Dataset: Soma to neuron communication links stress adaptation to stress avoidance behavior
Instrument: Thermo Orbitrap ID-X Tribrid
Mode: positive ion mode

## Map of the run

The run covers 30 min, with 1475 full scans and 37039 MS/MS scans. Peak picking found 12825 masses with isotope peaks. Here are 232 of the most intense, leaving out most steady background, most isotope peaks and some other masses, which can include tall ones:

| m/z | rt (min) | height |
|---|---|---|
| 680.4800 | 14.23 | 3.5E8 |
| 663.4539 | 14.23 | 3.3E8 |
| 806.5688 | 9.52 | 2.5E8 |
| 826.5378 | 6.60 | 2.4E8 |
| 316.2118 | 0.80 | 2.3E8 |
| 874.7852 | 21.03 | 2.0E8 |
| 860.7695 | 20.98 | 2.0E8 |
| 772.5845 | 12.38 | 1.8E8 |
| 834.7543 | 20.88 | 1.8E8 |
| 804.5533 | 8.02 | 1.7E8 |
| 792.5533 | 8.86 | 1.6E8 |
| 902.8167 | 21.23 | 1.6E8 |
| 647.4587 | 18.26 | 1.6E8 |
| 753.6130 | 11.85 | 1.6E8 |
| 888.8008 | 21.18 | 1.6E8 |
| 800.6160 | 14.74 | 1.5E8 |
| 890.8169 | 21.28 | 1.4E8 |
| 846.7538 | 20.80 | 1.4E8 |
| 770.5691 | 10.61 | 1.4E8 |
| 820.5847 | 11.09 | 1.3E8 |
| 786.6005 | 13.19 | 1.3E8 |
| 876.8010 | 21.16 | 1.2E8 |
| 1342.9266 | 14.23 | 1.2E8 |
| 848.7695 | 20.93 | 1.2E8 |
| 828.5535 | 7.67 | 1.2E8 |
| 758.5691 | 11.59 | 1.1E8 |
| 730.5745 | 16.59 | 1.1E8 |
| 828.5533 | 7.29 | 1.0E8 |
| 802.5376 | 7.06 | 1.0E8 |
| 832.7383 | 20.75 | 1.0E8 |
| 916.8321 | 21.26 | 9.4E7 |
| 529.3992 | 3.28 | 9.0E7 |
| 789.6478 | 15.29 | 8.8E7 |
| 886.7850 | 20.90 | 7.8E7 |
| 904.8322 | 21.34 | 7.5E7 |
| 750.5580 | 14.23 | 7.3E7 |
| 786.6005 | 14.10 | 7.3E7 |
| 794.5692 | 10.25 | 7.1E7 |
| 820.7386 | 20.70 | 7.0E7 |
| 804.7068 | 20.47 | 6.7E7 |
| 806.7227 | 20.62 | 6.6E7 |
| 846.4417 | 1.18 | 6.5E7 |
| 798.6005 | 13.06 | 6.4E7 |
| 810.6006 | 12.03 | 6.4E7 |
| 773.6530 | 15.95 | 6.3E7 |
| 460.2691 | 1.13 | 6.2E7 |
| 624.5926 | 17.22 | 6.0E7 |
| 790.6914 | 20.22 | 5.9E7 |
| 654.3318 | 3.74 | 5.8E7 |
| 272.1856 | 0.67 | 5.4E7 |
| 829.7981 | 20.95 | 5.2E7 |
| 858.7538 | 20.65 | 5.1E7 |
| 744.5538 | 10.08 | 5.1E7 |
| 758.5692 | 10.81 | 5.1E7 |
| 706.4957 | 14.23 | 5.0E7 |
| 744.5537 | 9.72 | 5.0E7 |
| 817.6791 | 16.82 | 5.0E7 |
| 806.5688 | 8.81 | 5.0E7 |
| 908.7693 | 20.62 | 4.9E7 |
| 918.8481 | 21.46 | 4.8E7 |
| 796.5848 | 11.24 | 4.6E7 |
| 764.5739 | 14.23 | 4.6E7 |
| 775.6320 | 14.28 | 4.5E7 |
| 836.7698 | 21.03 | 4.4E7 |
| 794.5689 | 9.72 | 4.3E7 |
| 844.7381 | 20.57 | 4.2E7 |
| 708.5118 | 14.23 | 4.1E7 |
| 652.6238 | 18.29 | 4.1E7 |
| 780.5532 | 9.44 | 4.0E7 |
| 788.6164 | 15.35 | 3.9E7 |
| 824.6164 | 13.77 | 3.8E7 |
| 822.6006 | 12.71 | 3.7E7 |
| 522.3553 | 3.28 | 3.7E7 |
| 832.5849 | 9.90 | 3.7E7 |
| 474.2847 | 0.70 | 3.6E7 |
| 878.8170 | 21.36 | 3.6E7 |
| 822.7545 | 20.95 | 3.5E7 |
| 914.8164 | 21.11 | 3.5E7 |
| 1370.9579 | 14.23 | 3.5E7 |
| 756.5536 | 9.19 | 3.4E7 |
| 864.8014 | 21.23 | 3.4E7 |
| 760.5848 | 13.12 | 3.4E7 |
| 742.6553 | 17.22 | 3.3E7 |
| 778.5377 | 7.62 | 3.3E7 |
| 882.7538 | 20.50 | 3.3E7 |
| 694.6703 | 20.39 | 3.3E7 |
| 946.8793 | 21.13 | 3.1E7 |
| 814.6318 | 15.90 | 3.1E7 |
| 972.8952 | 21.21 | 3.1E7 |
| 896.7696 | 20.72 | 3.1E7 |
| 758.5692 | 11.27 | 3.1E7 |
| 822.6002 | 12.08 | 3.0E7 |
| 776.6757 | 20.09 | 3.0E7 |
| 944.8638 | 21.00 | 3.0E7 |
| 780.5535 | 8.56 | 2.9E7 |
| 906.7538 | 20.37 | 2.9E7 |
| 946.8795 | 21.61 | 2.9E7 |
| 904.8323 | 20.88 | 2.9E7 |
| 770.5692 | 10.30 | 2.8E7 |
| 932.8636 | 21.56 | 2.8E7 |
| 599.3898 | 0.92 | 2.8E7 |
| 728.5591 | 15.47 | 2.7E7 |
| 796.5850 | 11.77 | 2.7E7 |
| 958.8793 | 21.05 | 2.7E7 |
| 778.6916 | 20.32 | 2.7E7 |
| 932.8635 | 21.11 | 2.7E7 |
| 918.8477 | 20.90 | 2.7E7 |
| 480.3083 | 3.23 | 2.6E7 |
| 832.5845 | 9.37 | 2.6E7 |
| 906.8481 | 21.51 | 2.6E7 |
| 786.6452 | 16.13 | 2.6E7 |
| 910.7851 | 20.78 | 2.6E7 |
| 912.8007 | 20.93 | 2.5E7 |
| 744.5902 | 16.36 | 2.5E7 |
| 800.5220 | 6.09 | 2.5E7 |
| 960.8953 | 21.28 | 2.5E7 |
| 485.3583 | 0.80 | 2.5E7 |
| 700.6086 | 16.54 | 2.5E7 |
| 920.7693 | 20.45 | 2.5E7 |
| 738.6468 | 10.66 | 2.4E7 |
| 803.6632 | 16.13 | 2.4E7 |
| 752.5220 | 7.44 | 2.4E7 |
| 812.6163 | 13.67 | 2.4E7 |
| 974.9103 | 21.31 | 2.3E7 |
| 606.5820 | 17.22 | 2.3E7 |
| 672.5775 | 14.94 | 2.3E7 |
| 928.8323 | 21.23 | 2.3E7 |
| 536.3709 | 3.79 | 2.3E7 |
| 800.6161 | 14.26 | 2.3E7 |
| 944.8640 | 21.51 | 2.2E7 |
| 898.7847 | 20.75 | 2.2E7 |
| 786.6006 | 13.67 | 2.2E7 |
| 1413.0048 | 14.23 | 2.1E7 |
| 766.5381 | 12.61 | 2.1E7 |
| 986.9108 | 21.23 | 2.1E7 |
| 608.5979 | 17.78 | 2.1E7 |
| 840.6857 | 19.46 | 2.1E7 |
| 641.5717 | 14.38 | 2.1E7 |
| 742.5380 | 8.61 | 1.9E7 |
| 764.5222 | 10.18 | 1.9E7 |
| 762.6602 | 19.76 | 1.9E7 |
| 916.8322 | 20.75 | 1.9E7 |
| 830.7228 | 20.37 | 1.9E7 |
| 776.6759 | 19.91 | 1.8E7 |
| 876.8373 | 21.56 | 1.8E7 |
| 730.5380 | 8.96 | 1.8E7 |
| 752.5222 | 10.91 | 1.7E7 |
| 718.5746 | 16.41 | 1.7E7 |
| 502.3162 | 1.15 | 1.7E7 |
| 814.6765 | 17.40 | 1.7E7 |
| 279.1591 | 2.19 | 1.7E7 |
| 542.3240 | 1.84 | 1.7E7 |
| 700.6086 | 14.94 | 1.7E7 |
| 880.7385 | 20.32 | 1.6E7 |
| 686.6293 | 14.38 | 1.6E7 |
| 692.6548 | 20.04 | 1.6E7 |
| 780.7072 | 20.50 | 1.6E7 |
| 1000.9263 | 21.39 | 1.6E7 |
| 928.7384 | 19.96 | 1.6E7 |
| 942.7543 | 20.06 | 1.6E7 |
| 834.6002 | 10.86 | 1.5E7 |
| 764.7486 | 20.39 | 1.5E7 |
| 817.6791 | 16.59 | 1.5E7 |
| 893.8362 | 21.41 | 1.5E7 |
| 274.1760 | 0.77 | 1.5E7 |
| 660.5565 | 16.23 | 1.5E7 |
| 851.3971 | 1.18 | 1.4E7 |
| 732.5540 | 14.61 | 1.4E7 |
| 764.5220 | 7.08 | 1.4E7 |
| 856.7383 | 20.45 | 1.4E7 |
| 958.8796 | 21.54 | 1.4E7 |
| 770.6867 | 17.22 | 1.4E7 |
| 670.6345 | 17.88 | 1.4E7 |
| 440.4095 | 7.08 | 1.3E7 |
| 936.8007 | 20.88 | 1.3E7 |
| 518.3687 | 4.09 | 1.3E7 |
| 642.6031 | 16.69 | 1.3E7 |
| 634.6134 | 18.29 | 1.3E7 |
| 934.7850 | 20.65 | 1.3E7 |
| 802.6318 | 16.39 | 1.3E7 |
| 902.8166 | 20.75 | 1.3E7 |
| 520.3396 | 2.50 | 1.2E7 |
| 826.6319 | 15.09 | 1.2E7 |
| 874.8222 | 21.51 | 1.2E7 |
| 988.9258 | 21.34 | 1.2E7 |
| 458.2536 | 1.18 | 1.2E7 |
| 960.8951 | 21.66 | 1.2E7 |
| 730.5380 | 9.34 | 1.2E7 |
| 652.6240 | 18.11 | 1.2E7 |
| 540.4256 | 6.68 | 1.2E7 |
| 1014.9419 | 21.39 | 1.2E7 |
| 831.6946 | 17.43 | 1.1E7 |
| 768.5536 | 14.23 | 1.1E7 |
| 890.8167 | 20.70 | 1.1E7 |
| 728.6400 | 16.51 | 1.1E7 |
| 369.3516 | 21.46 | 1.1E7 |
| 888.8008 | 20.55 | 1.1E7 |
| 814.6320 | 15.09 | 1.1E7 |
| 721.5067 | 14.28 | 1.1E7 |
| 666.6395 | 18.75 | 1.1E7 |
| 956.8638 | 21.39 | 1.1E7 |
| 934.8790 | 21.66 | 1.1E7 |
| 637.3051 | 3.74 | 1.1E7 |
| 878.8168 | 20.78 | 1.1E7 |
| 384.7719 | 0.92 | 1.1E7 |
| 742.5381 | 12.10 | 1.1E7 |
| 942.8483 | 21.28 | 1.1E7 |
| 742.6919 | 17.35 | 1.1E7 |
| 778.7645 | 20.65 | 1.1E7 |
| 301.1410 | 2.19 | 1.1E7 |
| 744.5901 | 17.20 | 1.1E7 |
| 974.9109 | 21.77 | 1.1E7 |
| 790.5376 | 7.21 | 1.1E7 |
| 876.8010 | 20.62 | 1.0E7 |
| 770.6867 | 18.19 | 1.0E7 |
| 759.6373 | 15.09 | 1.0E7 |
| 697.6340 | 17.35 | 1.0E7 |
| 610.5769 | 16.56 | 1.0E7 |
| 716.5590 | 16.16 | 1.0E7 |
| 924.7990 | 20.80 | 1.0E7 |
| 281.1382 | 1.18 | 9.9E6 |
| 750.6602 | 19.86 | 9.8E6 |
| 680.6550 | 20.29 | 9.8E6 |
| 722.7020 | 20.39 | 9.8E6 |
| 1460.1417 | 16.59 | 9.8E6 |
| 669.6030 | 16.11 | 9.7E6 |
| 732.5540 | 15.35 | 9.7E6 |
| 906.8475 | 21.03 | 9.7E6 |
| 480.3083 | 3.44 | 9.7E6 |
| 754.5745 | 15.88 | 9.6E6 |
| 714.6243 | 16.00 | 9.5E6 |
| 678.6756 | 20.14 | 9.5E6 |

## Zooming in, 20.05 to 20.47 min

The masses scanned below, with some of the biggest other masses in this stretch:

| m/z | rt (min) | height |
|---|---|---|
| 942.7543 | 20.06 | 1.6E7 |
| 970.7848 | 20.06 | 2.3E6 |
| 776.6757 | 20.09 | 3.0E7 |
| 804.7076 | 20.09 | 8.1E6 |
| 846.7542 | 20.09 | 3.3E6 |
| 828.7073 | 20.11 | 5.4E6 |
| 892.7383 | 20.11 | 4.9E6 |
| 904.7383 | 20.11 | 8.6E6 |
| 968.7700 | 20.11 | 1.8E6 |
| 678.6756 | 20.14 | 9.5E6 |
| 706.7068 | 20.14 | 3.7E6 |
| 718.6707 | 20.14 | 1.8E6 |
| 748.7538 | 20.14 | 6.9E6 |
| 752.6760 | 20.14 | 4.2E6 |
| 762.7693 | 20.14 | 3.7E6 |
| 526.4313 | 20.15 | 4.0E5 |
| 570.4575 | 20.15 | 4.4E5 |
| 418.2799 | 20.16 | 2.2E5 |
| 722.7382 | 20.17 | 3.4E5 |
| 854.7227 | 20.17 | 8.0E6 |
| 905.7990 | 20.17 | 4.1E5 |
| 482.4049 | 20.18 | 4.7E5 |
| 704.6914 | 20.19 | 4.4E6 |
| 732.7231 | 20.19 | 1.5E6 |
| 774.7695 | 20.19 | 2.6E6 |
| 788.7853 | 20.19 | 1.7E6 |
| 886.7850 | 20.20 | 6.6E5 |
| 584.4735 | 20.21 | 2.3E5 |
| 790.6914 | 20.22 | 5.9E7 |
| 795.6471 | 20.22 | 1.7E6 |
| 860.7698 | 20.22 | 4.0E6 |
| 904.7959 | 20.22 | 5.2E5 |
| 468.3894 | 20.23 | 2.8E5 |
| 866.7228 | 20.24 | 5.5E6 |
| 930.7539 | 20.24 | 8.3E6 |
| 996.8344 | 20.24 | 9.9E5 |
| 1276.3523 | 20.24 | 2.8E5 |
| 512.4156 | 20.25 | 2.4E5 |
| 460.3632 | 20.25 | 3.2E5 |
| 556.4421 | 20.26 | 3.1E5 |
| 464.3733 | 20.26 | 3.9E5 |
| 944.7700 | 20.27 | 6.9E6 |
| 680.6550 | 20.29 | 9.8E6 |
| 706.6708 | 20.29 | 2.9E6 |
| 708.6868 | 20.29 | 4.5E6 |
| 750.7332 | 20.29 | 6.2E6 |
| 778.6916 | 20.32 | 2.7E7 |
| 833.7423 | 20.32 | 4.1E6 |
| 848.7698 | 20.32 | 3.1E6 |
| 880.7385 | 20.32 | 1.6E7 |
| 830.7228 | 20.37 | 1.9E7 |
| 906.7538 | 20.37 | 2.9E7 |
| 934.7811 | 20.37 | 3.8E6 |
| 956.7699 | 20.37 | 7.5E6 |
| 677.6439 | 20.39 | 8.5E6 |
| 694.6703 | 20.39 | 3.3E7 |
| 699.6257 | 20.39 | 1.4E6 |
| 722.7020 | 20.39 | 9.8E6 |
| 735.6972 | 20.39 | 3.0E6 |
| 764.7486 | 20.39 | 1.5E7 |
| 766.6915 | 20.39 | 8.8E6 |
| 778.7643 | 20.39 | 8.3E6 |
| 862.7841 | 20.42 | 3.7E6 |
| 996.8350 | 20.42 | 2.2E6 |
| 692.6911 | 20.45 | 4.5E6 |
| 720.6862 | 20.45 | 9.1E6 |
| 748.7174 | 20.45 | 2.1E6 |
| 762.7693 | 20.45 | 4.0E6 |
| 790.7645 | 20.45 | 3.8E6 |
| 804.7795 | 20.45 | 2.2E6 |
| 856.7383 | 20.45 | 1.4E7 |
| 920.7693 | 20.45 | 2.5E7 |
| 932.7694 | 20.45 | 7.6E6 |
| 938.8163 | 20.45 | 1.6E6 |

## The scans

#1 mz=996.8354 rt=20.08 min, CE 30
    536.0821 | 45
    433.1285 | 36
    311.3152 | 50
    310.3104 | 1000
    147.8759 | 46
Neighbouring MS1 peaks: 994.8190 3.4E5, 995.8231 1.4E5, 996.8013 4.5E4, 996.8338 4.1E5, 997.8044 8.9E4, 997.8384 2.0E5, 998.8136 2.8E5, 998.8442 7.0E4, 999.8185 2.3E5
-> Likely formula C59H114NO8P ([M+H]+, ion C59H115NO8P+).
Peak formulas, by exact mass: 310.3104 C20H40NO+

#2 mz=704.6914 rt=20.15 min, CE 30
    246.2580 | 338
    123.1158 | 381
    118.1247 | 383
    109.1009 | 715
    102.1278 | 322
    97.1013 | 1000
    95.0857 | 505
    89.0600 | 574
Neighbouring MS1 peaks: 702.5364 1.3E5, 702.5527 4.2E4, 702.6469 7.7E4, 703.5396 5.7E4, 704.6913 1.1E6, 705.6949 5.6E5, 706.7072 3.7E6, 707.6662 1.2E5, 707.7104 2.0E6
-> Likely the lipid Cer 46:2;O2 (C46H89NO3, [M+H]+). A better scan would help confirm this.
Peak formulas, by exact mass: 95.0857 C7H11+; 97.1013 C7H13+; 102.1278 C6H16N+; 109.1009 C8H13+; 123.1158 C9H15+

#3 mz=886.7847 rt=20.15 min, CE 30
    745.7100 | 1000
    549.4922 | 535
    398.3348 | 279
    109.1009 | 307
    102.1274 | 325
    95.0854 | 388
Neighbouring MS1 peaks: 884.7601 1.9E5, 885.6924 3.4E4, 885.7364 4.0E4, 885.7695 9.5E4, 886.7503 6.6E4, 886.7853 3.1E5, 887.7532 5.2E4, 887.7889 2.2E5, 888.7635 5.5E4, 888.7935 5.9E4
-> Best ion formula, uncertain: C56H104NO6+.

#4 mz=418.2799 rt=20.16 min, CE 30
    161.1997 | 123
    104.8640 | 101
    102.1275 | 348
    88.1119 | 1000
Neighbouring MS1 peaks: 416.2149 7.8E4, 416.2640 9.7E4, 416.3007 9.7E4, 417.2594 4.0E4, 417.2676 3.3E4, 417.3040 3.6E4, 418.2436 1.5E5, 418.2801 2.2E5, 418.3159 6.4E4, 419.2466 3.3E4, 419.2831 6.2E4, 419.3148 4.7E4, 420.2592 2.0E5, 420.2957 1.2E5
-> Best ion formula, uncertain: C21H40NO7+. A better scan would help confirm this.
Peak formulas, by exact mass: 88.1119 C5H14N+; 102.1275 C6H16N+

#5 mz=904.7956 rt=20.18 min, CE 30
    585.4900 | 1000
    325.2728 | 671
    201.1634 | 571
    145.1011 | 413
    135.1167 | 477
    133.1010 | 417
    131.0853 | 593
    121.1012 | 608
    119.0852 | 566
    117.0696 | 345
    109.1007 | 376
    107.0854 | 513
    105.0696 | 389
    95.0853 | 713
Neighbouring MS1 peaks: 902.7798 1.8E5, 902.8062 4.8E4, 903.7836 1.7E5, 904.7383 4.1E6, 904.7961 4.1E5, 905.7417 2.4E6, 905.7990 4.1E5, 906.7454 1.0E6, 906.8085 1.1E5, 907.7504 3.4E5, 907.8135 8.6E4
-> Ion formula C56H106NO7+; adduct and structure open. A better scan would help confirm this. The spectrum may be mixed.
Peak formulas, by exact mass: 95.0853 C7H11+; 105.0696 C8H9+; 107.0854 C8H11+; 109.1007 C8H13+; 117.0696 C9H9+; 119.0852 C9H11+; 121.1012 C9H13+; 131.0853 C10H11+; 133.1010 C10H13+; 135.1167 C10H15+; 145.1011 C11H13+; 201.1634 C15H21+; 325.2728 C20H37O3+

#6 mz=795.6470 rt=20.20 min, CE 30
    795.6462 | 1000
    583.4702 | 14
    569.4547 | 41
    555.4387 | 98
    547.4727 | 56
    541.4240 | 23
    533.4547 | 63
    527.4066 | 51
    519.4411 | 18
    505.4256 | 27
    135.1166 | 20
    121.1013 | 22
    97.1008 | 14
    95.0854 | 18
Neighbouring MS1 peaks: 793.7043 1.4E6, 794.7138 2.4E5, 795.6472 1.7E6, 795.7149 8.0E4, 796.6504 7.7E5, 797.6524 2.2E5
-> Likely formula C49H88O6 ([M+Na]+, ion C49H88NaO6+).
Peak formulas, by exact mass: 95.0854 C7H11+; 97.1008 C7H13+; 121.1013 C9H13+; 135.1166 C10H15+; 505.4256 C32H57O4+; 519.4411 C33H59O4+; 527.4066 C32H56NaO4+; 541.4240 C35H57O4+; 547.4727 C35H63O4+; 795.6462 precursor

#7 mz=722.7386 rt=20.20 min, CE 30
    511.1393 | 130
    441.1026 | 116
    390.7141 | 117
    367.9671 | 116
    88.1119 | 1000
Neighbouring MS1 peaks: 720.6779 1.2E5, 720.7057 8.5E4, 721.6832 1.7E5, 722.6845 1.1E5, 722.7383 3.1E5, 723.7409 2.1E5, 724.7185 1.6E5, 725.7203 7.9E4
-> By mass alone: 88.1119 C5H14N+. Ranked ion formulas (unconfirmed): C47H96NO3+ 0.27. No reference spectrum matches.

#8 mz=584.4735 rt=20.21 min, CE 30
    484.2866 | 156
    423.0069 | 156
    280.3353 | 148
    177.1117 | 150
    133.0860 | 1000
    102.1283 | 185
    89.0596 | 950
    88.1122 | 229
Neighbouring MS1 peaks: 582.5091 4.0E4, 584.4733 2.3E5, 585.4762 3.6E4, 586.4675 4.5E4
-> Ion formula C30H66NO9+; adduct and structure open.
Peak formulas, by exact mass: 89.0596 C4H9O2+; 133.0860 C6H13O3+; 177.1117 C8H17O4+

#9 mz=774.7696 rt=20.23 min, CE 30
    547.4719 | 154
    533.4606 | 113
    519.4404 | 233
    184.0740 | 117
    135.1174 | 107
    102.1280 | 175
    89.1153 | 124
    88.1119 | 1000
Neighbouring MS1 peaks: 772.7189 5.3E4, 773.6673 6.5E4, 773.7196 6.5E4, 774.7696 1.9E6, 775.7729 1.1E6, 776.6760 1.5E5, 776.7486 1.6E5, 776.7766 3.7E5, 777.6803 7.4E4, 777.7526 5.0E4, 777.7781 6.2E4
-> By mass alone: 102.1280 C6H16N+, 88.1119 C5H14N+. No confident formula. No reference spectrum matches.

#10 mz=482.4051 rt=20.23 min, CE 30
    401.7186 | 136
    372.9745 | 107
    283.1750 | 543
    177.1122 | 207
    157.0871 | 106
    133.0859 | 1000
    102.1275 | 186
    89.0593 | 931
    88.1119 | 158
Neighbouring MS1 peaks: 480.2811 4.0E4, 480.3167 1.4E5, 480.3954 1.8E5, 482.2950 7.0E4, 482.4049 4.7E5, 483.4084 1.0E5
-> Likely formula C25H52O7 ([M+NH4]+, ion C25H56NO7+).
Peak formulas, by exact mass: 283.1750 C12H27O7+
Ranked candidates for C25H52O7 [M+NH4]+: CCCCCCCCCCCCCOCCOCCOCCOCCOCCOCCO, p=28%; CCCCCCCCCCCC(C)OCCOCCOCCOCCOCCOCCO (in silico), p=6%; other, p=66%

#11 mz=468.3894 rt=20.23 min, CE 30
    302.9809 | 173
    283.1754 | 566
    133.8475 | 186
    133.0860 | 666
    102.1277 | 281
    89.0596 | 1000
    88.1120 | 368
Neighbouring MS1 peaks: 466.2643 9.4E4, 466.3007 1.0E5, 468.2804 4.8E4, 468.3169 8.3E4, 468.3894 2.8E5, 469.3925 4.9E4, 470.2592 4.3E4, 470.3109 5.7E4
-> Best ion formula, uncertain: C24H54NO7+.
Peak formulas, by exact mass: 283.1754 C12H27O7+

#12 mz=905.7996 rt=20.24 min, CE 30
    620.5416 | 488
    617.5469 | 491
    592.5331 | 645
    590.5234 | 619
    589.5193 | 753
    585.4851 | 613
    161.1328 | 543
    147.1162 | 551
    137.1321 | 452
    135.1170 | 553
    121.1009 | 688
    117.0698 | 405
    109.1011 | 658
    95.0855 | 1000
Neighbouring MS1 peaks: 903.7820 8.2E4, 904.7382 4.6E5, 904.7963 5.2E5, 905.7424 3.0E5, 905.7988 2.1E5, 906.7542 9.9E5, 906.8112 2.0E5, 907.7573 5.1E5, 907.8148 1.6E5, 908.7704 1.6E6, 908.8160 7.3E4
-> Ion formula C56H106NO7+; adduct and structure open. The selected precursor is its M+1 isotope peak. The spectrum may be mixed.

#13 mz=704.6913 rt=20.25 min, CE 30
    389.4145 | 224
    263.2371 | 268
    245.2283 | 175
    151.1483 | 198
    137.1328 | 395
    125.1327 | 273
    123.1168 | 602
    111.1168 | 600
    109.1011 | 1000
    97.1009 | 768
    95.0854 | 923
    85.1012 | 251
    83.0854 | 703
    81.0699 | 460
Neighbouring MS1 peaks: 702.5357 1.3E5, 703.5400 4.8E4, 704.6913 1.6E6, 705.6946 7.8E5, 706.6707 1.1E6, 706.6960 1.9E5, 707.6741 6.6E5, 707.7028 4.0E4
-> Ion formula C46H90NO3+; adduct and structure open.
Peak formulas, by exact mass: 81.0699 C6H9+; 83.0854 C6H11+; 85.1012 C6H13+; 95.0854 C7H11+; 97.1009 C7H13+; 109.1011 C8H13+; 111.1168 C8H15+; 123.1168 C9H15+; 125.1327 C9H17+; 137.1328 C10H17+; 151.1483 C11H19+; 263.2371 C18H31O+; 389.4145 C28H53+

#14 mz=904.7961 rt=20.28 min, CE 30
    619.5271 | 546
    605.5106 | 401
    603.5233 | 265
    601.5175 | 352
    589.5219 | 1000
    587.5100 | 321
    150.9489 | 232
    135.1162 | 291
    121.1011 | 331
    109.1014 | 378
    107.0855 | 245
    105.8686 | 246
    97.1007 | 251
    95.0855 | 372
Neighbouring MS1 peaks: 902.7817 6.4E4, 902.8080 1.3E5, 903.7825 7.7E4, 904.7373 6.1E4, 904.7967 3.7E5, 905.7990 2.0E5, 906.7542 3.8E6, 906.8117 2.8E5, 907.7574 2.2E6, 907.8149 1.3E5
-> Ion formula C56H106NO7+; adduct and structure open.
Peak formulas, by exact mass: 95.0855 C7H11+; 97.1007 C7H13+; 107.0855 C8H11+; 109.1014 C8H13+; 121.1011 C9H13+; 135.1162 C10H15+; 601.5175 C39H69O4+; 619.5271 C39H71O5+

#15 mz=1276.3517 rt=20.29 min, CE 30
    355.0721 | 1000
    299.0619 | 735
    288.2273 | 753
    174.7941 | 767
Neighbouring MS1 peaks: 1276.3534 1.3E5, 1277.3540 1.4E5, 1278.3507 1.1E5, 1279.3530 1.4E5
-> Likely siloxane background ion. A better scan would help confirm this.

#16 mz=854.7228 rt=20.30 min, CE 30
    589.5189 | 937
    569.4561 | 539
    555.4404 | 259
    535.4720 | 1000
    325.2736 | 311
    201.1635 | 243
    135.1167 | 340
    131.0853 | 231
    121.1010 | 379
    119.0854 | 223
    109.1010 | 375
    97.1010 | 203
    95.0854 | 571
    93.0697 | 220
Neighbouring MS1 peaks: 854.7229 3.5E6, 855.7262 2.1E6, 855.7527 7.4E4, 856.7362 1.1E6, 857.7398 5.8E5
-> Likely formula C54H92O6 ([M+NH4]+, ion C54H96NO6+).
Peak formulas, by exact mass: 93.0697 C7H9+; 95.0854 C7H11+; 97.1010 C7H13+; 109.1010 C8H13+; 119.0854 C9H11+; 121.1010 C9H13+; 131.0853 C10H11+; 135.1167 C10H15+; 201.1635 C15H21+; 325.2736 C20H37O3+; 535.4720 C34H63O4+; 555.4404 C36H59O4+; 569.4561 C37H61O4+; 589.5189 C38H69O4+

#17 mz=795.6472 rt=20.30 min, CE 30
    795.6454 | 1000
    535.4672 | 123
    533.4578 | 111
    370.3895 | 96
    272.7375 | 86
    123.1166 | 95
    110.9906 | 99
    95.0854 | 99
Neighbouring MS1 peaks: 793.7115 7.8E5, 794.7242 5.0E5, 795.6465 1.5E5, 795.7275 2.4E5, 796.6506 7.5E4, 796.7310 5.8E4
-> Ion formula C49H88NaO6+; adduct and structure open. A better scan would help confirm this. The spectrum may be mixed.

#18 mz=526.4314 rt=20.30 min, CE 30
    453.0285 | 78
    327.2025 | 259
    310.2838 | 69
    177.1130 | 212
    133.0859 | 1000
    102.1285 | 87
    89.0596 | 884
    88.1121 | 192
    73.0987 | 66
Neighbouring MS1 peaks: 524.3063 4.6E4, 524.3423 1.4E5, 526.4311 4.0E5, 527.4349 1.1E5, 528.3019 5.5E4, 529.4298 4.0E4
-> Likely formula C27H56O8 ([M+NH4]+, ion C27H60NO8+).
Ranked candidates for C27H56O8 [M+NH4]+: CCCCCCCCCCCCCOCCOCCOCCOCCOCCOCCOCCO, p=19%; CCCCCCCCCCCC(C)OCCOCCOCCOCCOCCOCCOCCO (in silico), p=10%; other, p=71%

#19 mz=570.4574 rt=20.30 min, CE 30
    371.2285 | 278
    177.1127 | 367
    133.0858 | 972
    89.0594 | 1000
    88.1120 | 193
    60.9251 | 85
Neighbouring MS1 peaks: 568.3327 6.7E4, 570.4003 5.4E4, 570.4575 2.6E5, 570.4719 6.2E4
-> Likely formula C29H60O9 ([M+NH4]+, ion C29H64NO9+).
Peak formulas, by exact mass: 89.0594 C4H9O2+; 133.0858 C6H13O3+; 177.1127 C8H17O4+
Ranked candidates for C29H60O9 [M+NH4]+: CCCCCCCCCCCC(C)OCCOCCOCCOCCOCCOCCOCCOCCO, p=26%; CCCCCCCCCCCCCOCCOCCOCCOCCOCCOCCOCCOCCO, p=14%; CCCCCCCCCCC(CC)OCCOCCOCCOCCOCCOCCOCCOCCO (in silico), p=4%; CCCCCCC(CCCCCC)OCCOCCOCCOCCOCCOCCOCCOCCO (in silico), p=3%; other, p=53%

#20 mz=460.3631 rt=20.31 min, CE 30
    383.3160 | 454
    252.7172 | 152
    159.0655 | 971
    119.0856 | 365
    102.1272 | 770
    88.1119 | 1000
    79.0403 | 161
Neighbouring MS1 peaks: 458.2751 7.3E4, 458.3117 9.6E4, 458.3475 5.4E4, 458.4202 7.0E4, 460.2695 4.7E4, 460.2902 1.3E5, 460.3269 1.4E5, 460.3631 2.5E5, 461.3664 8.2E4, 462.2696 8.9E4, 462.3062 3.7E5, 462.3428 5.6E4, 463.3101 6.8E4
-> Ion formula C25H50NO6+; adduct and structure open.
Peak formulas, by exact mass: 119.0856 C9H11+; 159.0655 C7H11O4+; 383.3160 C23H43O4+ (C2H7NO2 lost)

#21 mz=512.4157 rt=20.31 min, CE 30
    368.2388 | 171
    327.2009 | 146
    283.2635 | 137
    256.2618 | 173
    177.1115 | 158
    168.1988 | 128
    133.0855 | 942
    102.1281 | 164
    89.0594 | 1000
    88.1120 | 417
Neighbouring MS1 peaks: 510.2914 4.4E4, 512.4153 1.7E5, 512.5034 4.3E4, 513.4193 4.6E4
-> Ion formula C26H58NO8+; adduct and structure open.
Peak formulas, by exact mass: 89.0594 C4H9O2+; 133.0855 C6H13O3+; 177.1115 C8H17O4+; 327.2009 C14H31O8+

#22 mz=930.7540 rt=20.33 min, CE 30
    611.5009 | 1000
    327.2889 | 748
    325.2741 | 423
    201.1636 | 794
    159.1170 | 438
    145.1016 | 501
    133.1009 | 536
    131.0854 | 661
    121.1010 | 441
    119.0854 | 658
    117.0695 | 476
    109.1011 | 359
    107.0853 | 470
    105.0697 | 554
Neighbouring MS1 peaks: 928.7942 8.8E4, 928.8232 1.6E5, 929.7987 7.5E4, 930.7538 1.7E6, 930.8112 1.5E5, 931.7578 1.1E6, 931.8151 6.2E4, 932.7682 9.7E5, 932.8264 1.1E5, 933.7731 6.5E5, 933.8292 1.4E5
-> Likely formula C60H96O6 ([M+NH4]+, ion C60H100NO6+).
Peak formulas, by exact mass: 105.0697 C8H9+; 107.0853 C8H11+; 109.1011 C8H13+; 117.0695 C9H9+; 119.0854 C9H11+; 121.1010 C9H13+; 131.0854 C10H11+; 133.1009 C10H13+; 145.1016 C11H13+; 159.1170 C12H15+; 201.1636 C15H21+; 325.2741 C20H37O3+; 327.2889 C20H39O3+; 611.5009 C40H67O4+

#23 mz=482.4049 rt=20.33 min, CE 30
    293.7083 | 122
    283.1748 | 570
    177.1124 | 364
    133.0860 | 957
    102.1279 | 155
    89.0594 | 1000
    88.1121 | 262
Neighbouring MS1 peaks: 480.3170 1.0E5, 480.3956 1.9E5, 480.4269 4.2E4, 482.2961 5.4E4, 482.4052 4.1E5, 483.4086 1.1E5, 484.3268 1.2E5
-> Ion formula C25H56NO7+; adduct and structure open. Class: Organooxygen compounds.
Peak formulas, by exact mass: 283.1748 C12H27O7+

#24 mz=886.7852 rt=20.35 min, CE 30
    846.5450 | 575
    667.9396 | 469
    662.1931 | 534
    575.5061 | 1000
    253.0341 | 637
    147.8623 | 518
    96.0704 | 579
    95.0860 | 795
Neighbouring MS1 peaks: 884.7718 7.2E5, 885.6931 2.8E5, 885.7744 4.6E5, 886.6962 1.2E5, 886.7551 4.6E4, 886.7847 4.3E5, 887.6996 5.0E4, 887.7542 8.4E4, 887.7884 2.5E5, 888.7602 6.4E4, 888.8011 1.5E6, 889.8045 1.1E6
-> Best ion formula, uncertain: C56H104NO6+.

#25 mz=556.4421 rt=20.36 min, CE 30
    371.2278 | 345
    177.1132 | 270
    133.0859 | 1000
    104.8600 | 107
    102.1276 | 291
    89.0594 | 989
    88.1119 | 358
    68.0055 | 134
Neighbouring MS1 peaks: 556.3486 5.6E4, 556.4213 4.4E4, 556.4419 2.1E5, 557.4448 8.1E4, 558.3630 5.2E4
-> Ion formula C28H62NO9+; adduct and structure open.
Peak formulas, by exact mass: 89.0594 C4H9O2+; 133.0859 C6H13O3+; 371.2278 C16H35O9+

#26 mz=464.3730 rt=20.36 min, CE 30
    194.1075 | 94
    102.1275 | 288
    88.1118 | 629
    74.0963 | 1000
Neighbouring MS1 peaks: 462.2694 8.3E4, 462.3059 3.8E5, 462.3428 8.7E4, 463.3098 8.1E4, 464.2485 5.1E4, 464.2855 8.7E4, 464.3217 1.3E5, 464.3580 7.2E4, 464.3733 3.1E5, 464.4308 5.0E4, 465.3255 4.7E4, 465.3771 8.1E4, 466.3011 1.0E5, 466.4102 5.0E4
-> Ion formula C28H50NO4+; adduct and structure open.
Peak formulas, by exact mass: 74.0963 C4H12N+; 88.1118 C5H14N+; 102.1275 C6H16N+

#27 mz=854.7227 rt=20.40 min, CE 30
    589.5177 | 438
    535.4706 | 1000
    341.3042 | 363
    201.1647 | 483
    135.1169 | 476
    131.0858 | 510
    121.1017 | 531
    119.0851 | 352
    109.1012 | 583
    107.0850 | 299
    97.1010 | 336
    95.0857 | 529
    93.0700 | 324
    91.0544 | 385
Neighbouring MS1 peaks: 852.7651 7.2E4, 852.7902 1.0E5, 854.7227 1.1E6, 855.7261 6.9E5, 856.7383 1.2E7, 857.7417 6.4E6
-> Best ion formula, uncertain: C54H96NO6+.
Peak formulas, by exact mass: 91.0544 C7H7+; 93.0700 C7H9+; 95.0857 C7H11+; 97.1010 C7H13+; 107.0850 C8H11+; 109.1012 C8H13+; 119.0851 C9H11+; 121.1017 C9H13+; 131.0858 C10H11+; 135.1169 C10H15+; 341.3042 C21H41O3+; 535.4706 C34H63O4+; 589.5177 C38H69O4+

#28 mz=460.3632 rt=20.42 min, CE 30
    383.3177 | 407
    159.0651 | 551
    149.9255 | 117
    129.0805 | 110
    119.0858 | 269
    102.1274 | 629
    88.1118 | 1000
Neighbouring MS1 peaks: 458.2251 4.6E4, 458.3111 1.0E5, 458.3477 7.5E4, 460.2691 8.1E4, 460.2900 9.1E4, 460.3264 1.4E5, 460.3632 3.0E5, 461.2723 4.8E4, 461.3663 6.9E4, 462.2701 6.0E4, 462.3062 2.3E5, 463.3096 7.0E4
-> Ion formula C25H50NO6+; adduct and structure open.
Peak formulas, by exact mass: 119.0858 C9H11+; 159.0651 C7H11O4+

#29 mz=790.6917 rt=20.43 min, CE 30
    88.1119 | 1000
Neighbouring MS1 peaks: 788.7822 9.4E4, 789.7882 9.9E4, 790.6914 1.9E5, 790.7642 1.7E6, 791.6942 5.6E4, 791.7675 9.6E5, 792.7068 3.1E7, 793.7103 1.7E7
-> This mass peaks at the same time as that of scan 6, and the two masses fit one molecule, C49H88O6, as [M+Na]+ there and [M+NH4]+ here. So this ion is probably C49H92NO6+.

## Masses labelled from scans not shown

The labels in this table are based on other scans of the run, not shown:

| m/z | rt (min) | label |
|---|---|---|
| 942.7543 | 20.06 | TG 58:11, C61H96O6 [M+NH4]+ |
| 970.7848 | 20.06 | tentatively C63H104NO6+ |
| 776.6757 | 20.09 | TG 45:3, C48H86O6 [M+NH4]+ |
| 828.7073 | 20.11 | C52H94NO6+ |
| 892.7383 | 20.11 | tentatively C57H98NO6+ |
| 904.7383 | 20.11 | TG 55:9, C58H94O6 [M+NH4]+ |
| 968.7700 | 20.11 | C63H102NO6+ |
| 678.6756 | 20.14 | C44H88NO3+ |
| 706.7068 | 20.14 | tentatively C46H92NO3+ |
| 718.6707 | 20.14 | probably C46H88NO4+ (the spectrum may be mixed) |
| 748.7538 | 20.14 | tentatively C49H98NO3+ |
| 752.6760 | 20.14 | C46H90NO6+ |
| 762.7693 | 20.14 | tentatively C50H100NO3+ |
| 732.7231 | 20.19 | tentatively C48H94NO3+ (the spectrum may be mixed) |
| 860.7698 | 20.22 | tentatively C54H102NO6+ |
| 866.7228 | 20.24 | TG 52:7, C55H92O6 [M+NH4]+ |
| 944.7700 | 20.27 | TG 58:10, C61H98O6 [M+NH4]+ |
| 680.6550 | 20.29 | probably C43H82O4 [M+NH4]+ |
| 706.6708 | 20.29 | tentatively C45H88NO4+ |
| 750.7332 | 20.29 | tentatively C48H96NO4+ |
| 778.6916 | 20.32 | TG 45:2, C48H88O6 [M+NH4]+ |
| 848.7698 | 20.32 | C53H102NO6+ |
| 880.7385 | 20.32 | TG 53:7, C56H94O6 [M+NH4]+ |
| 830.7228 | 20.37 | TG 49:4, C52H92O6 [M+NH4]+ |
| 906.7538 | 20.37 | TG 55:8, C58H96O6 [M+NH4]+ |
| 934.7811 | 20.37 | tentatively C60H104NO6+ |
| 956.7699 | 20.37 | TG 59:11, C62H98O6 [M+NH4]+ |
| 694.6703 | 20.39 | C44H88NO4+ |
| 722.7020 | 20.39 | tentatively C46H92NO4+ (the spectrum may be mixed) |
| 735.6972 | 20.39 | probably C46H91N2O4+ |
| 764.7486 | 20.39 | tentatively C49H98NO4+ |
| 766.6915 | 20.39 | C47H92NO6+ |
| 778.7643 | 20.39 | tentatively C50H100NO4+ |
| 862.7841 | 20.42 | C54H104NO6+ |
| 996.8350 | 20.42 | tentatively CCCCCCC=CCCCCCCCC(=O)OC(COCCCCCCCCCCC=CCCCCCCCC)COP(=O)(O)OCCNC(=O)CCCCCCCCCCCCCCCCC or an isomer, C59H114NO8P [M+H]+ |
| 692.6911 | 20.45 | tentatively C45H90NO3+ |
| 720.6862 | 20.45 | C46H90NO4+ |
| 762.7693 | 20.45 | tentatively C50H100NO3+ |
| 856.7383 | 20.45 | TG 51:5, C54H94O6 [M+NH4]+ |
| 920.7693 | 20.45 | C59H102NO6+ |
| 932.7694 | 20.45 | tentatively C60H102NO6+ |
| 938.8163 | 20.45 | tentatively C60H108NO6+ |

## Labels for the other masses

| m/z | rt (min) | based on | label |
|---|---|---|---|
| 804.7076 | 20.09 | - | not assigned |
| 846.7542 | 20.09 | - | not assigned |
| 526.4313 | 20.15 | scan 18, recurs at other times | probably C27H56O8 [M+NH4]+ (perhaps background, or a peak's tail) |
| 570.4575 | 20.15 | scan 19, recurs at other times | probably C29H60O9 [M+NH4]+ (perhaps background, or a peak's tail) |
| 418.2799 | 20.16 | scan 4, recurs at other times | tentatively C21H40NO7+ (perhaps background, or a peak's tail) |
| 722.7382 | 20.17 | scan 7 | not assigned |
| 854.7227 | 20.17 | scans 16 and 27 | probably C54H92O6 [M+NH4]+ |
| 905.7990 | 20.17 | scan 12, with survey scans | probably an isotope peak of 904.7959 |
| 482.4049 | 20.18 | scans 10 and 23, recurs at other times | probably C25H52O7 [M+NH4]+ (perhaps background, or a peak's tail) |
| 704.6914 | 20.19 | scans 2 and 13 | likely Cer 46:2;O2, C46H89NO3 [M+H]+ |
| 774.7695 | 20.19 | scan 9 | not assigned |
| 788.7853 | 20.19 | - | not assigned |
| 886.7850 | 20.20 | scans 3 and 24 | tentatively C56H104NO6+ |
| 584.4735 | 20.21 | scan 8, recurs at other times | C30H66NO9+ (perhaps background, or a peak's tail) |
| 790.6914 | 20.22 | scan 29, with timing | probably [M+NH4]+ of the molecule that gives 795.6471 (C49H88O6) |
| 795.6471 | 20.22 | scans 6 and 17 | probably C49H88O6 [M+Na]+ |
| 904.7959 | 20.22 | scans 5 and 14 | probably C56H106NO7+ (the spectrum may be mixed) |
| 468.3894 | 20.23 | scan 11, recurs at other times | tentatively C24H54NO7+ (perhaps background, or a peak's tail) |
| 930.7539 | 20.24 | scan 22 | probably C60H96O6 [M+NH4]+ |
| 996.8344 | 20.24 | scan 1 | probably C59H114NO8P [M+H]+ |
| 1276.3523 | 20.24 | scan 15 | probably a siloxane background ion |
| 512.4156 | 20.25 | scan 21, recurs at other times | C26H58NO8+ (perhaps background, or a peak's tail) |
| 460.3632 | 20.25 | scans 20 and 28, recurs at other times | C25H50NO6+ (perhaps background, or a peak's tail) |
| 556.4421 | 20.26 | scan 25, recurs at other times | C28H62NO9+ (perhaps background, or a peak's tail) |
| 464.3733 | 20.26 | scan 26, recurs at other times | C28H50NO4+ (perhaps background, or a peak's tail) |
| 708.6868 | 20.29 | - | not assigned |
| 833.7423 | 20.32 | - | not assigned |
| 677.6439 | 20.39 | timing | probably [M+H]+ of the molecule that gives 694.6703 (C44H84O4) |
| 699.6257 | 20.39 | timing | probably [M+Na]+ of the molecule that gives 694.6703 (C44H84O4) |
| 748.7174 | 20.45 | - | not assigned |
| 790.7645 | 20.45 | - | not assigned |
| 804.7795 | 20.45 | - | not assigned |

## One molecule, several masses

- At 20.22 min, 2 masses probably come from one molecule, C49H88O6: 795.6471 [M+Na]+ and 790.6914 [M+NH4]+.
- At 20.39 min, 3 masses probably come from one molecule, C44H84O4: 694.6703 [M+NH4]+, 677.6439 [M+H]+ and 699.6257 [M+Na]+.